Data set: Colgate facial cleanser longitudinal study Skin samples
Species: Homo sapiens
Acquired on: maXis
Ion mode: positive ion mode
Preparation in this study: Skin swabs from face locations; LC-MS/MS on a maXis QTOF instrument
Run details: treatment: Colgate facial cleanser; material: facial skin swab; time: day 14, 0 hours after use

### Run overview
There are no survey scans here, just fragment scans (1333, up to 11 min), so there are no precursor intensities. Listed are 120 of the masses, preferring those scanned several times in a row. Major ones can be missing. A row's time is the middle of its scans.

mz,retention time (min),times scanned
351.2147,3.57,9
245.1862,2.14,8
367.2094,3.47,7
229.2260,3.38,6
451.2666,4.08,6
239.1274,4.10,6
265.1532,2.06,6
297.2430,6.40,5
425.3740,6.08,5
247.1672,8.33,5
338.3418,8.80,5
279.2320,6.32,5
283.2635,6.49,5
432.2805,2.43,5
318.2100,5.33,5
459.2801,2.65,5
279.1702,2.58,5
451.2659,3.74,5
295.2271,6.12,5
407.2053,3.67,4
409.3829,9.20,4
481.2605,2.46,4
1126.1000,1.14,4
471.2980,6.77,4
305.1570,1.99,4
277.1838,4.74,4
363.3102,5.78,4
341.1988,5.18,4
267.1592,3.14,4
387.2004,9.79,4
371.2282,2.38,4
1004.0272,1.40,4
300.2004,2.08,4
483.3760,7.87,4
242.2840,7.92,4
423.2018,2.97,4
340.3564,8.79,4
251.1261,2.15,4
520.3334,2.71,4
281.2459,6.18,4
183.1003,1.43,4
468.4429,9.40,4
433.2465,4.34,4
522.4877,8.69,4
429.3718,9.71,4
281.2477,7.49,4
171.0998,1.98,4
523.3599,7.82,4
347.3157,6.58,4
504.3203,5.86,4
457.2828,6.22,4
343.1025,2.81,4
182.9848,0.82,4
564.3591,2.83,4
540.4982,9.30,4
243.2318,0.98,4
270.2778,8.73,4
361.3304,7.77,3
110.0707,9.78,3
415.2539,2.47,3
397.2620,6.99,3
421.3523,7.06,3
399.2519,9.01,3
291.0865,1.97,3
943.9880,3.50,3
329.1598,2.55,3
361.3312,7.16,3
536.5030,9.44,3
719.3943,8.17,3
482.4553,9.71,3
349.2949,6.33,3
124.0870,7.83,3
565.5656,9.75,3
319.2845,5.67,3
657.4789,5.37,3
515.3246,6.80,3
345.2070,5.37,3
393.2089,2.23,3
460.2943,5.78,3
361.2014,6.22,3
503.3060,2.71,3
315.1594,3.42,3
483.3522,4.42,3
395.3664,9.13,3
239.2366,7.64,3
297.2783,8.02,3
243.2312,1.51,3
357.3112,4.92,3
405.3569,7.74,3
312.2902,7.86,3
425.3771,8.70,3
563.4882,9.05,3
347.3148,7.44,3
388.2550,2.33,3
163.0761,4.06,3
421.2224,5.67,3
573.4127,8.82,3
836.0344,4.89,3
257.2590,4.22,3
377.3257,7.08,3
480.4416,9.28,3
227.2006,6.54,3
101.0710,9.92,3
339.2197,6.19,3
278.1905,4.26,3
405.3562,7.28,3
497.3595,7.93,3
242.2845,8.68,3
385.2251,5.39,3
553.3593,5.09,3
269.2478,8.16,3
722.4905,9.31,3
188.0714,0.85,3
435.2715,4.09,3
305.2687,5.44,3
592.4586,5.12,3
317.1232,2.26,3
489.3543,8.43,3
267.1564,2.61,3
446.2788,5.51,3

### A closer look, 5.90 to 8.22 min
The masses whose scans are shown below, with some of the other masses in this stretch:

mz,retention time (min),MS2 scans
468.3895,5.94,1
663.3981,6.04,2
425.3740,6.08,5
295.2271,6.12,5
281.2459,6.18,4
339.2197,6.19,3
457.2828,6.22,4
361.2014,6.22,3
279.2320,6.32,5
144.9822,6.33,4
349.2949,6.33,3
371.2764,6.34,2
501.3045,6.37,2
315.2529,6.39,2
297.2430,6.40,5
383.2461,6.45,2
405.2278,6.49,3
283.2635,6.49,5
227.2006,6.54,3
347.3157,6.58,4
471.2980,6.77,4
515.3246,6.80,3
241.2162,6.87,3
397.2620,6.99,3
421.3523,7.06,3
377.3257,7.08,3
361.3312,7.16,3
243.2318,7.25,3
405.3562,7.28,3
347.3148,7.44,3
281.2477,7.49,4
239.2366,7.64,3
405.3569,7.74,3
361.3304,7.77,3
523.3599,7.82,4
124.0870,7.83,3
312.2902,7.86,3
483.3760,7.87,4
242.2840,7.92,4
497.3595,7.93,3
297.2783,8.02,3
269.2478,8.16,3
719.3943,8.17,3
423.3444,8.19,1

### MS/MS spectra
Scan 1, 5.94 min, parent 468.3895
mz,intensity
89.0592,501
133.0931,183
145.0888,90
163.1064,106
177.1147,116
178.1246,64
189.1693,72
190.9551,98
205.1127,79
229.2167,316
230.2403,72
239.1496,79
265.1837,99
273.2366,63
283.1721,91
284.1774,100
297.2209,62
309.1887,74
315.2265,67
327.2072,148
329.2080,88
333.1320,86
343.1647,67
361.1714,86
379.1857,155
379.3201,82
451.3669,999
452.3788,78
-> Neutral losses: NH3 to 451.3669. Small ions: 89.0592 C4H9O2+. Possible markers: 89.0592 (polyethylene glycol unit).

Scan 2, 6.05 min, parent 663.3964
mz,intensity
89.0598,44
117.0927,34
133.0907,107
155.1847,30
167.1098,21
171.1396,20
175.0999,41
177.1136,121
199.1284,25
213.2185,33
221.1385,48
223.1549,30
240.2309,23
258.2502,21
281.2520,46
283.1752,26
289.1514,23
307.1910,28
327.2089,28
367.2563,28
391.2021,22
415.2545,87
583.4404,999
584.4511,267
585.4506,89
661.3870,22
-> Ion formula probably C30H63O13S+. This ion alone may not settle the call.
Peak formulas, by exact mass: 89.0598 C4H9O2+ | 177.1136 C8H17O4+ | 221.1385 C10H21O5+ | 415.2545 C18H39O10+ | 583.4404 C30H63O10+ loss of SO3

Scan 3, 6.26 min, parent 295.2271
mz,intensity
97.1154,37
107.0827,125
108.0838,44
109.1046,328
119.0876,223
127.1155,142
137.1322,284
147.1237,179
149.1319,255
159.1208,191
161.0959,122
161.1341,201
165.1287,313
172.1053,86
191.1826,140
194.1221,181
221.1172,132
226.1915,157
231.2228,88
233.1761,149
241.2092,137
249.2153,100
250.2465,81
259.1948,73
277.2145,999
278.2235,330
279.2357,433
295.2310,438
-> Ion formula C18H31O3+; adduct and structure open.

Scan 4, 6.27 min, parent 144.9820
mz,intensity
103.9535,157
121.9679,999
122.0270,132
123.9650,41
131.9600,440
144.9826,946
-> Probably not a sample metabolite as such: chromium adduct ion, CrC2H7NO3+.

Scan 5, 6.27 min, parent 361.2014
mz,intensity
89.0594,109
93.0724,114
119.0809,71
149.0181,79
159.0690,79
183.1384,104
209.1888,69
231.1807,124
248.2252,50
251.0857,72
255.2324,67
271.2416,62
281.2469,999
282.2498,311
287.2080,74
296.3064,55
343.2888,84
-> Ion formula probably C16H34NaO5S+. This ion alone may not settle the call.
Peak formulas, by exact mass: 89.0594 C4H9O2+ | 183.1384 C11H19O2+ | 209.1888 C12H26NaO+ | 255.2324 C16H31O2+ | 281.2469 C16H34NaO2+ loss of SO3

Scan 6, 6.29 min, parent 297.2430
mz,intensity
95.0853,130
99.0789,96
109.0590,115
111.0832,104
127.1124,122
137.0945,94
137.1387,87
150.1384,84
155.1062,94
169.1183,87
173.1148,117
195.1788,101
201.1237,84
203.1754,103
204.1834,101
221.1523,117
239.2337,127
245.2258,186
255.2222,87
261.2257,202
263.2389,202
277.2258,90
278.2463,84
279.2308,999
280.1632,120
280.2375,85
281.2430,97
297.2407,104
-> C18H33O3+; most likely C18H32O3 as [M+H]+. No structure assigned.

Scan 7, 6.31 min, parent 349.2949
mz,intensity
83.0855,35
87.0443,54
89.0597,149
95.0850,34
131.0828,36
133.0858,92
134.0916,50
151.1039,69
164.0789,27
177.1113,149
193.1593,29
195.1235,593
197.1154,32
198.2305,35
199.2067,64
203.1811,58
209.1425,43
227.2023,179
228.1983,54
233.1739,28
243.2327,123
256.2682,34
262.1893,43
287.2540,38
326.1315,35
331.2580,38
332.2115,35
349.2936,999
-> C19H41O5+; most likely C19H40O5 as [M+H]+. No structure assigned.
Possible structures for C19H40O5 [M+H]+ (probability): 31% 2-[2-[2-(2-undecoxyethoxy)ethoxy]ethoxy]ethanol, CCCCCCCCCCCOCCOCCOCCOCCO | 6% 2-[2-[2-[2-(3-methyldecoxy)ethoxy]ethoxy]ethoxy]ethanol, CCCCCCCC(C)CCOCCOCCOCCOCCO | 5% 2-[2-[2-(2-undecan-5-yloxyethoxy)ethoxy]ethoxy]ethanol, CCCCCCC(CCCC)OCCOCCOCCOCCO | 4% 2-[2-[2-[2-(2-methyldecoxy)ethoxy]ethoxy]ethoxy]ethanol, CCCCCCCCC(C)COCCOCCOCCOCCO | 3% 2-[2-[2-[2-(5-methyldecoxy)ethoxy]ethoxy]ethoxy]ethanol, CCCCCC(C)CCCCOCCOCCOCCOCCO | 51% not listed
Peak formulas, by exact mass: 83.0855 C6H11+ | 87.0443 C4H7O2+ | 95.0850 C7H11+ | 195.1235 C8H19O5+ | 199.2067 C13H27O+ | 233.1739 C12H25O4+ | 243.2327 C15H31O2+ | 349.2936 C19H41O5+ precursor

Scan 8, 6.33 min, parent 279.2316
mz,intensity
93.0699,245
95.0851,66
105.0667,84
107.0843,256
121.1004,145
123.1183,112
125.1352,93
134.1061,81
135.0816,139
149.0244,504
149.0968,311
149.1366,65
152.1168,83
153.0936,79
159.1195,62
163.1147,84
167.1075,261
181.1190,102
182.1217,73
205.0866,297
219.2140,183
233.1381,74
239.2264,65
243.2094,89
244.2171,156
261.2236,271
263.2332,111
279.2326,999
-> Ion formula C18H31O2+; adduct and structure open.

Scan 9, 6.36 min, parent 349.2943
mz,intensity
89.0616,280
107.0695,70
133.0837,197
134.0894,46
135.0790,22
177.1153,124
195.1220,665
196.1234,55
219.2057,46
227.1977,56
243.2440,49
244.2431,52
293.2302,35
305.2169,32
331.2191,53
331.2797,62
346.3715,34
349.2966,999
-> C19H41O5+; most likely C19H40O5 as [M+H]+. No structure assigned. Likely class: Organooxygen compounds. This scan alone may not settle the call.
Possible structures for C19H40O5 [M+H]+ (probability): 29% 2-[2-[2-(2-undecoxyethoxy)ethoxy]ethoxy]ethanol, CCCCCCCCCCCOCCOCCOCCOCCO | 12% 2-[2-[2-[2-(5-methyldecoxy)ethoxy]ethoxy]ethoxy]ethanol, CCCCCC(C)CCCCOCCOCCOCCOCCO | 4% 2-[2-[2-(2-undecan-5-yloxyethoxy)ethoxy]ethoxy]ethanol, CCCCCCC(CCCC)OCCOCCOCCOCCO | 3% 2-[2-[2-[2-(4-methyldecoxy)ethoxy]ethoxy]ethoxy]ethanol, CCCCCCC(C)CCCOCCOCCOCCOCCO | 3% 2-[2-[2-[2-(4-ethylnonoxy)ethoxy]ethoxy]ethoxy]ethanol, CCCCCC(CC)CCCOCCOCCOCCOCCO | 49% not listed
Peak formulas, by exact mass: 107.0695 C4H11O3+ | 195.1220 C8H19O5+ | 349.2966 C19H41O5+ precursor

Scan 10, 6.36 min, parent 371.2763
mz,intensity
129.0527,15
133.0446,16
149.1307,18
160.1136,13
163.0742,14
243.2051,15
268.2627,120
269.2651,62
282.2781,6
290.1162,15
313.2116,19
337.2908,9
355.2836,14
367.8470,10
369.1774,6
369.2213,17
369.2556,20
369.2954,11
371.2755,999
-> Appears at about the same time as scan 7, and together they fit one molecule, C19H40O5, as [M+H]+ there and [M+Na]+ here. That would make the ion C19H40NaO5+.

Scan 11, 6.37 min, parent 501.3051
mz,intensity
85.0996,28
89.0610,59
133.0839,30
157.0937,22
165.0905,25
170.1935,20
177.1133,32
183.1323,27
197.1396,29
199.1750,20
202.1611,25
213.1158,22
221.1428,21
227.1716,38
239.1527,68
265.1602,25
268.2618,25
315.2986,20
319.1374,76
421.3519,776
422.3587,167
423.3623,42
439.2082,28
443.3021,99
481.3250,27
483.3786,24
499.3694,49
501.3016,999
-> Ion formula C24H46NaO9+; adduct and structure open. This scan alone may not settle the call.

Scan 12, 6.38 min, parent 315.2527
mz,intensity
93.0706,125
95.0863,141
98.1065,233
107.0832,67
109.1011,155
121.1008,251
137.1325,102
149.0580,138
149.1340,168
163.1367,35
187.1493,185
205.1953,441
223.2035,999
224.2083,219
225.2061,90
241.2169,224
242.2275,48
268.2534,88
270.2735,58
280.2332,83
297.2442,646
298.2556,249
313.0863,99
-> Ion formula C18H35O4+; adduct and structure open. This scan alone may not settle the call.
Peak formulas, by exact mass: 93.0706 C7H9+ | 95.0863 C7H11+ | 109.1011 C8H13+ | 121.1008 C9H13+ | 137.1325 C10H17+ | 149.1340 C11H17+ | 205.1953 C15H25+ | 241.2169 C15H29O2+ loss of C3H6O2 | 297.2442 C18H33O3+ loss of H2O

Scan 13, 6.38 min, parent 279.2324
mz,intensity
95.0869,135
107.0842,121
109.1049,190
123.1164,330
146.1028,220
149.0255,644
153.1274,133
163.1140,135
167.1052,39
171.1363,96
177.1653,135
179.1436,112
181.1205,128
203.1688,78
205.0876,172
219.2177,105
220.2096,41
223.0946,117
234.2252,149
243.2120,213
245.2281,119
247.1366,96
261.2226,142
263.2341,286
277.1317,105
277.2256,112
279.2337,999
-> Ion formula probably C18H31O2+.

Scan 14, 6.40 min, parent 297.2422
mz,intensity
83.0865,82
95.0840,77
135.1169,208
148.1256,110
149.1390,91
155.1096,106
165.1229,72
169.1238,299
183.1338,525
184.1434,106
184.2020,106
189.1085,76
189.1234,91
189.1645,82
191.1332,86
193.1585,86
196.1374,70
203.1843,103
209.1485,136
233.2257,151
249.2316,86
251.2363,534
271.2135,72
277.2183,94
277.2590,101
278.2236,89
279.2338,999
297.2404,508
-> Neutral losses: H2O to 279.2338, CH2O2 to 251.2363, CH2O2 + H2O to 233.2257. Small ions: 169.1238 C10H17O2+, 149.1390 C5H17N4O+, 135.1169 C10H15+, 83.0865 C6H11+.

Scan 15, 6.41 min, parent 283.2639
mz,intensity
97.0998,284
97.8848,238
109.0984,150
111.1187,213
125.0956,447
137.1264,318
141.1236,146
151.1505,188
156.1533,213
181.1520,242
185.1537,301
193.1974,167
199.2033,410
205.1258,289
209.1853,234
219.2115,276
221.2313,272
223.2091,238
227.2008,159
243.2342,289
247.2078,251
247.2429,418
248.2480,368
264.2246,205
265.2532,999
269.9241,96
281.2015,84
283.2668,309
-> Ion formula probably C18H35O2+. Possibly formed in the source.

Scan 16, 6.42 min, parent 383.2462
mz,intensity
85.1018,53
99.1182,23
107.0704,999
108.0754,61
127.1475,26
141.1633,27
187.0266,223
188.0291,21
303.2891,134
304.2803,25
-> Likely 2-(2-tetradecoxyethoxy)ethyl hydrogen sulfate, CCCCCCCCCCCCCCOCCOCCOS(=O)(=O)O or a close isomer (C18H38O6S, [M+H]+).
Peak formulas, by exact mass: 85.1018 C6H13+ | 107.0704 C4H11O3+ | 187.0266 C4H11O6S+ | 303.2891 C18H39O3+ loss of SO3

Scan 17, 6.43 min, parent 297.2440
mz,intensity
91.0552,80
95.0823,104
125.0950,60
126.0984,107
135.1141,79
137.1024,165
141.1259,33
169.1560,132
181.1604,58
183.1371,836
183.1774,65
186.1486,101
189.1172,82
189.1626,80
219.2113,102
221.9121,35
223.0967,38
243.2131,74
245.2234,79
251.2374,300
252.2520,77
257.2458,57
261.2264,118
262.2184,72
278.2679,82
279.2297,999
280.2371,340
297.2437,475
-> Ion formula probably C18H33O3+.

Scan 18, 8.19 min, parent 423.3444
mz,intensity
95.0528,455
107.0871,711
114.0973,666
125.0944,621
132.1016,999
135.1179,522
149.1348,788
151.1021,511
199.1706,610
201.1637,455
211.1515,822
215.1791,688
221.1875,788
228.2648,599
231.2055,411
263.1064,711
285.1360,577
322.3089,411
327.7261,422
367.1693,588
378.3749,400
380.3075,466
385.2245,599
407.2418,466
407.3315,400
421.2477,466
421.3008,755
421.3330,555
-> Small ions: 135.1179 C10H15+, 107.0871 C8H11+.

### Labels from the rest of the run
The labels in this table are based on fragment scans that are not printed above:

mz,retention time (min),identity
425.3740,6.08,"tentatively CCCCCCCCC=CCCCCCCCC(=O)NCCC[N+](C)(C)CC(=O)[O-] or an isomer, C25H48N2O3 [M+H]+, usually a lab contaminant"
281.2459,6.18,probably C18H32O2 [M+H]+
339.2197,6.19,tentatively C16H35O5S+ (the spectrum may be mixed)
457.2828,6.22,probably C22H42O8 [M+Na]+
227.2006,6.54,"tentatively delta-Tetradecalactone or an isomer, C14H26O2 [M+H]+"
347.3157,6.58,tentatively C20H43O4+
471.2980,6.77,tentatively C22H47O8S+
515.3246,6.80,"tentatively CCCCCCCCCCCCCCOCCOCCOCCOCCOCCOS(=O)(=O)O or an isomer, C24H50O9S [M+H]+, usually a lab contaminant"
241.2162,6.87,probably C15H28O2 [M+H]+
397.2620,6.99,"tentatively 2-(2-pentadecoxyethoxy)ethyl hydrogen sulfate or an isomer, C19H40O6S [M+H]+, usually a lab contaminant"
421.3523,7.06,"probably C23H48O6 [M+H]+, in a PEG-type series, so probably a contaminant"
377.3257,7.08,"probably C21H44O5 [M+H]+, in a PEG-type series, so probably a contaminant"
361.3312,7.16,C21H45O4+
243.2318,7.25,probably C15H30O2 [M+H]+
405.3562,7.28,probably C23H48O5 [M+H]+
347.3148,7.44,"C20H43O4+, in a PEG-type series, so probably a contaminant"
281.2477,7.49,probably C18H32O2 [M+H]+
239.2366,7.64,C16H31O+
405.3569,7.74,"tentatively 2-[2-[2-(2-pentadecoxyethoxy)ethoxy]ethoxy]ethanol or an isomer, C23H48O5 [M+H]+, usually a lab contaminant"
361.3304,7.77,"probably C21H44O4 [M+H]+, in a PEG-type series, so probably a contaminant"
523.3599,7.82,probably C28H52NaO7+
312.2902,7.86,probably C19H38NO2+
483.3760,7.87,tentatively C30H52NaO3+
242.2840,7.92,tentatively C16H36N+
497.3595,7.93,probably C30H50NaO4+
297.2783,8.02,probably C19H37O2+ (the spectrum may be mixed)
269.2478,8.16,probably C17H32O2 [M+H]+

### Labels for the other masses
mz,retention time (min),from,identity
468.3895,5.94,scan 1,unlabelled
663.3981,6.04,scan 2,tentatively C30H63O13S+
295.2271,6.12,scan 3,probably C18H31O3+
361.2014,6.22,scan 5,tentatively C16H34NaO5S+
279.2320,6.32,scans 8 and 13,probably C18H31O2+
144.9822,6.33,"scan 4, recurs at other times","probably a chromium adduct ion (perhaps background, or a peak's tail)"
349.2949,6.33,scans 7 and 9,probably C19H40O5 [M+H]+
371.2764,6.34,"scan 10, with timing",probably [M+Na]+ of the molecule that gives 349.2949 (C19H40O5)
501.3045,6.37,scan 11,probably C24H46NaO9+
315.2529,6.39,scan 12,probably C18H35O4+
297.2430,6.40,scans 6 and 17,probably C18H32O3 [M+H]+
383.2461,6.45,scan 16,"likely 2-(2-tetradecoxyethoxy)ethyl hydrogen sulfate or an isomer, C18H38O6S [M+H]+, usually a lab contaminant"
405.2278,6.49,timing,"probably [M+Na]+ of the molecule that gives 383.2461 (C18H38O6S), usually a lab contaminant"
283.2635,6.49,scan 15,tentatively C18H35O2+
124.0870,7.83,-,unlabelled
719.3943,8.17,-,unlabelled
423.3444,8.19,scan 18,unlabelled

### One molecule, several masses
- At 6.33 min, 2 masses probably come from one molecule, C19H40O5: 349.2949 [M+H]+ and 371.2764 [M+Na]+.
- At 6.45 min, 2 masses probably come from one molecule, likely 2-(2-tetradecoxyethoxy)ethyl hydrogen sulfate or an isomer (C18H38O6S), usually a lab contaminant: 383.2461 [M+H]+ and 405.2278 [M+Na]+.